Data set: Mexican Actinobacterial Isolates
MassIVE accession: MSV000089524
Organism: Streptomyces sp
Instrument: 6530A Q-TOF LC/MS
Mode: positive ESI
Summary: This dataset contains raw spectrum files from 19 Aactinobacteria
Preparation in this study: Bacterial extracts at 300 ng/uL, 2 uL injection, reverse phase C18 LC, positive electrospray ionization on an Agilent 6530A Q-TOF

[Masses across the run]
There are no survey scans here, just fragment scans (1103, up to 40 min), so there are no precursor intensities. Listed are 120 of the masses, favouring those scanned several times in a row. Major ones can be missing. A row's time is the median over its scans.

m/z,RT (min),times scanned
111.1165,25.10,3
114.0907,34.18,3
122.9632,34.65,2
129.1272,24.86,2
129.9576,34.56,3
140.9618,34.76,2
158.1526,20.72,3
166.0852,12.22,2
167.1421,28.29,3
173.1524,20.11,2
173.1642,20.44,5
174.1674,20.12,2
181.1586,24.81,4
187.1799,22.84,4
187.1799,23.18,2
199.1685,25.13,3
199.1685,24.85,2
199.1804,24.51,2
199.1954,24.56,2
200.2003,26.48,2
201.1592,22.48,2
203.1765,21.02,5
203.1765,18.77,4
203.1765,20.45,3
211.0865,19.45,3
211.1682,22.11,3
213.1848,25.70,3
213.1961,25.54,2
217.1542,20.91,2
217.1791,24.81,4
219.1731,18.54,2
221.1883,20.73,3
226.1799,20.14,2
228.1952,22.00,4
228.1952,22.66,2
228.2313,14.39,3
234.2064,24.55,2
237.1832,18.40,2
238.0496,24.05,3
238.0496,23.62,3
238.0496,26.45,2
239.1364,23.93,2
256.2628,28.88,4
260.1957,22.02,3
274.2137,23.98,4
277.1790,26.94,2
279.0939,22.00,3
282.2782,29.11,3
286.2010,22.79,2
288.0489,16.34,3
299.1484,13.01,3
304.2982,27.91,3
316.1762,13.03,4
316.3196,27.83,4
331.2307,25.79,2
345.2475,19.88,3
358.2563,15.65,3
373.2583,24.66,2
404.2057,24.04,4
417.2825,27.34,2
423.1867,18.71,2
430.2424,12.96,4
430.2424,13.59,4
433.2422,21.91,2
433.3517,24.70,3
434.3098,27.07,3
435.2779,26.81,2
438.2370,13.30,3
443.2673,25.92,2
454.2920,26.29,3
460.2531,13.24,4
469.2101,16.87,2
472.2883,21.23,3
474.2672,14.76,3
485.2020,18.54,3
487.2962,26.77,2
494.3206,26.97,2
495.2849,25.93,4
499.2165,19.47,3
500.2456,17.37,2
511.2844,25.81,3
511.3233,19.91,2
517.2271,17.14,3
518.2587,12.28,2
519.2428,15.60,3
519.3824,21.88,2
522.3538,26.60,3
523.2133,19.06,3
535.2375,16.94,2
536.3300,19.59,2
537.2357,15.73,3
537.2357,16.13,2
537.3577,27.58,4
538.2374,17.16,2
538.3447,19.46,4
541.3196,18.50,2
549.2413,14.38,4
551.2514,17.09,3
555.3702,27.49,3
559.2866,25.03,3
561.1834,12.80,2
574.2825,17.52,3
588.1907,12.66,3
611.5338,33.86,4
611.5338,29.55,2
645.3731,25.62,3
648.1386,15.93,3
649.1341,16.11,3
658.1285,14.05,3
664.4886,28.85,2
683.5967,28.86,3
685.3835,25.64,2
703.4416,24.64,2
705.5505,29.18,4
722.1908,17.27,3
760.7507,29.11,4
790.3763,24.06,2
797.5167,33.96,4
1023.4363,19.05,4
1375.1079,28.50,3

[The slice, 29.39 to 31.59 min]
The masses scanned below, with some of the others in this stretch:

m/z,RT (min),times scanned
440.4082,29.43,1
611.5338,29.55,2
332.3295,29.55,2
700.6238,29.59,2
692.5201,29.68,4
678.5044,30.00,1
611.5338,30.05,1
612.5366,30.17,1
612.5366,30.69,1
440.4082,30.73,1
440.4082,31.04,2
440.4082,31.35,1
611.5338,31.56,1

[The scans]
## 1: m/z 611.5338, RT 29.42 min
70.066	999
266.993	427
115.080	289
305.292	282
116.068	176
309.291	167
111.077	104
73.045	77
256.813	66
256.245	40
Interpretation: Tentative composition C36H71N2O5+. Likely class: Carboxylic acids and derivatives. A better scan would help confirm this.
Peaks: 309.291: C19H37N2O+; 305.292: C20H37N2+; 70.066: C4H8N+

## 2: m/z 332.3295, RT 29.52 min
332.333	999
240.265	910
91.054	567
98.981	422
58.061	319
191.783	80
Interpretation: The ion is C23H42N+. A better scan would help confirm this. Some main peaks are unassigned, so the spectrum may be mixed.

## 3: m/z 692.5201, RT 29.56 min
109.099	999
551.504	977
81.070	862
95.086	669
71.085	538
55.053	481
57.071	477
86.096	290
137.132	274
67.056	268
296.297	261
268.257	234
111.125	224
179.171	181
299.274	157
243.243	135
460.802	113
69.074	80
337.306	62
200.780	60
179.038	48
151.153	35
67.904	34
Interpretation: Fragments are those of a phosphatidylethanolamine. Mass fits PE 32:0, C37H74NO8P, as [M+H]+.
Peaks: 551.504: C35H67O4+; 337.306: C22H41O2+; 299.274: C22H35+; 296.297: C19H38NO+; 137.132: C10H17+; 109.099: C8H13+; 95.086: C7H11+; 81.070: C6H9+; 71.085: C5H11+; 67.056: C5H7+; 57.071: C4H9+; 55.053: C4H7+

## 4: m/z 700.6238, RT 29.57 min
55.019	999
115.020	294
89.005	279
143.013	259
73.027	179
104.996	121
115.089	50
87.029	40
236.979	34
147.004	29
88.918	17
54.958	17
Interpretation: Low-mass fragments fit 73.027 C3H5O2+, 55.019 C3H3O+.

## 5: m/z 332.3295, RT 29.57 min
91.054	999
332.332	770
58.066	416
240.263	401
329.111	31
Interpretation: [M]+ of C23H42N; a weak lead is Benzyl-dimethyl-tetradecylammonium, CCCCCCCCCCCCCC[N+](C)(C)Cc1ccccc1 or something close to it. Likely class: Benzene and substituted derivatives.
Peaks: 332.332: precursor; 91.054: C7H7+; 58.066: C3H8N+

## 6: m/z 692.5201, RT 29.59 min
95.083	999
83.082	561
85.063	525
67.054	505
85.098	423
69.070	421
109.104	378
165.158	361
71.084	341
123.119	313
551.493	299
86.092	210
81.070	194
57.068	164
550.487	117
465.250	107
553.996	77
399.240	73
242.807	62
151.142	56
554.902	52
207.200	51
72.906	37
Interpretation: The ion is C37H75NO8P+. Some main peaks are unassigned, so the spectrum may be mixed.

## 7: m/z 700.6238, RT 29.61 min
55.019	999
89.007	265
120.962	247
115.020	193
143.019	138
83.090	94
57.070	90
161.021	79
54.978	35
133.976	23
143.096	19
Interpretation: Low-mass fragments fit 57.070 C4H9+, 55.019 C3H3O+.

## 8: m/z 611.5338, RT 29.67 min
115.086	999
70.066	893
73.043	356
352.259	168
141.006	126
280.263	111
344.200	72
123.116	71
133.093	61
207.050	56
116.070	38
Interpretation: Tentative composition C36H71N2O5+.
Peaks: 280.263: C18H34NO+; 123.116: C9H15+; 115.086: C5H11N2O+; 70.066: C4H8N+

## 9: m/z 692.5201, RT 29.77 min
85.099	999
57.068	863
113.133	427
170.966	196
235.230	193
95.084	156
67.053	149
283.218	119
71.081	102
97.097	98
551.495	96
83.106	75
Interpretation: Tentative composition C37H75NO8P+. Likely class: Glycerophospholipids.
Peaks: 113.133: C8H17+; 95.084: C7H11+; 67.053: C5H7+; 57.068: C4H9+

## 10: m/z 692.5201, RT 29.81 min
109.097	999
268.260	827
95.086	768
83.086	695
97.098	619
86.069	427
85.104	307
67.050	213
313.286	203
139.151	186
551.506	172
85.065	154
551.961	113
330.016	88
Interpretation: Tentative composition C37H75NO8P+. Some main peaks are unassigned, so the spectrum may be mixed.

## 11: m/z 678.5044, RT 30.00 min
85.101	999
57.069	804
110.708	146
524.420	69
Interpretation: The ion is C36H73NO8P+. Likely class: Glycerophospholipids. A better scan would help confirm this.
Peaks: 85.101: C6H13+; 57.069: C4H9+

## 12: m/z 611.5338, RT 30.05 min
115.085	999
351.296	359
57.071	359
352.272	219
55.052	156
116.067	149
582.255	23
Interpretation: Ion C36H71N2O5+, likely [M+H]+ of C36H70N2O5; structure open. Likely class: Carboxylic acids and derivatives.
Peaks: 351.296: C21H39N2O2+; 115.085: C5H11N2O+; 57.071: C4H9+; 55.052: C4H7+
Possible structures for C36H70N2O5 [M+H]+ (probability): 0.13 CCCCCCCCCCCCCC(CC(=O)NC(CCCN)C(=O)O)OC(=O)CCCCCCCCCCCC(C)C (in silico); 0.04 CCCCCCCCCCCCCCC(=O)OC(CCCCCCCCCCCCC)CC(=O)NC(CCCN)C(=O)O (in silico); 0.04 CC(C)CCCCCCCCCCCC(=O)OC(CCCCCCCCCCC(C)C)CC(=O)NC(CCCN)C(=O)O (in silico); 0.79 something else

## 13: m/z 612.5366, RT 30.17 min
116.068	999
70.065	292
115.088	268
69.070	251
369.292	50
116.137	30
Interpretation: Low-mass fragments fit 115.088 C5H11N2O+, 70.065 C4H8N+, 69.070 C5H9+. Commonly read as 70.065 (proline immonium), though other structures fit.

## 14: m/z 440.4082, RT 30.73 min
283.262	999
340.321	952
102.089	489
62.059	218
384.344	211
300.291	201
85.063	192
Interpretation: Ion C27H54NO3+, likely [M+H]+ of C27H53NO3; structure open. Likely class: Fatty Acyls.
Peaks: 384.344: C23H46NO3+; 340.321: C21H42NO2+; 300.291: C18H38NO2+; 283.262: C18H35O2+; 85.063: C5H9O+; 62.059: C2H8NO+
Possible structures for C27H53NO3 [M+H]+ (probability): 0.20 CCCCCCCCCCCCCCCC(=O)OCCN1C(C)(C)CC(O)CC1(C)C (in silico); 0.80 something else

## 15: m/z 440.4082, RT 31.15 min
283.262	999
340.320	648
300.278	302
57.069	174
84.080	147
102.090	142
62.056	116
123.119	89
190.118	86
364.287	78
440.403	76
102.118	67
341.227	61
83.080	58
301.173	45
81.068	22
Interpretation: Ion C27H54NO3+, likely [M+H]+ of C27H53NO3; structure open.
Peaks: 340.320: C21H42NO2+; 283.262: C18H35O2+; 102.090: C5H12NO+; 84.080: C5H10N+; 57.069: C4H9+
Possible structures for C27H53NO3 [M+H]+ (probability): 0.20 CCCCCCCCCCCCCCCC(=O)OCCN1C(C)(C)CC(O)CC1(C)C (in silico); 0.80 something else

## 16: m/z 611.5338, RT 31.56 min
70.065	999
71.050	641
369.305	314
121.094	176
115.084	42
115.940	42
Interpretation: [M+H]+ of C36H70N2O5; a weak lead is NAOrn 15:0/16:0, CCCCCCCCCCCCCCC(=O)OC(CCCCCCCC)CCCCCCC(=O)NC(CCCN)C(=O)O or something close to it. A better scan would help confirm this.
Peaks: 71.050: C4H7O+; 70.065: C4H8N+

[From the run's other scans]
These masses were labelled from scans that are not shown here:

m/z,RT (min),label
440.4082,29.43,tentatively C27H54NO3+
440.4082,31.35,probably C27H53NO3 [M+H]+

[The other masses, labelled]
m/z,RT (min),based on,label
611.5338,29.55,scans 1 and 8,tentatively C36H71N2O5+
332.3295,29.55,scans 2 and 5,"tentatively Benzyl-dimethyl-tetradecylammonium or an isomer, C23H42N [M]+, usually a lab contaminant"
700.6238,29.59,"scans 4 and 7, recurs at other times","unknown (perhaps background, or a peak's tail)"
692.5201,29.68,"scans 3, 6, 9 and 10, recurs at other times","PE 32:0, C37H74NO8P [M+H]+ (perhaps background, or a peak's tail)"
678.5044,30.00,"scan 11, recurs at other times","probably C36H73NO8P+ (perhaps background, or a peak's tail)"
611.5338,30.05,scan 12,probably C36H70N2O5 [M+H]+
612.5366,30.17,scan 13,unknown
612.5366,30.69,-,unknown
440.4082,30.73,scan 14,probably C27H53NO3 [M+H]+
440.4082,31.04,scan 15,probably C27H53NO3 [M+H]+
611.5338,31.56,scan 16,"tentatively NAOrn 15:0/16:0 or an isomer, C36H70N2O5 [M+H]+"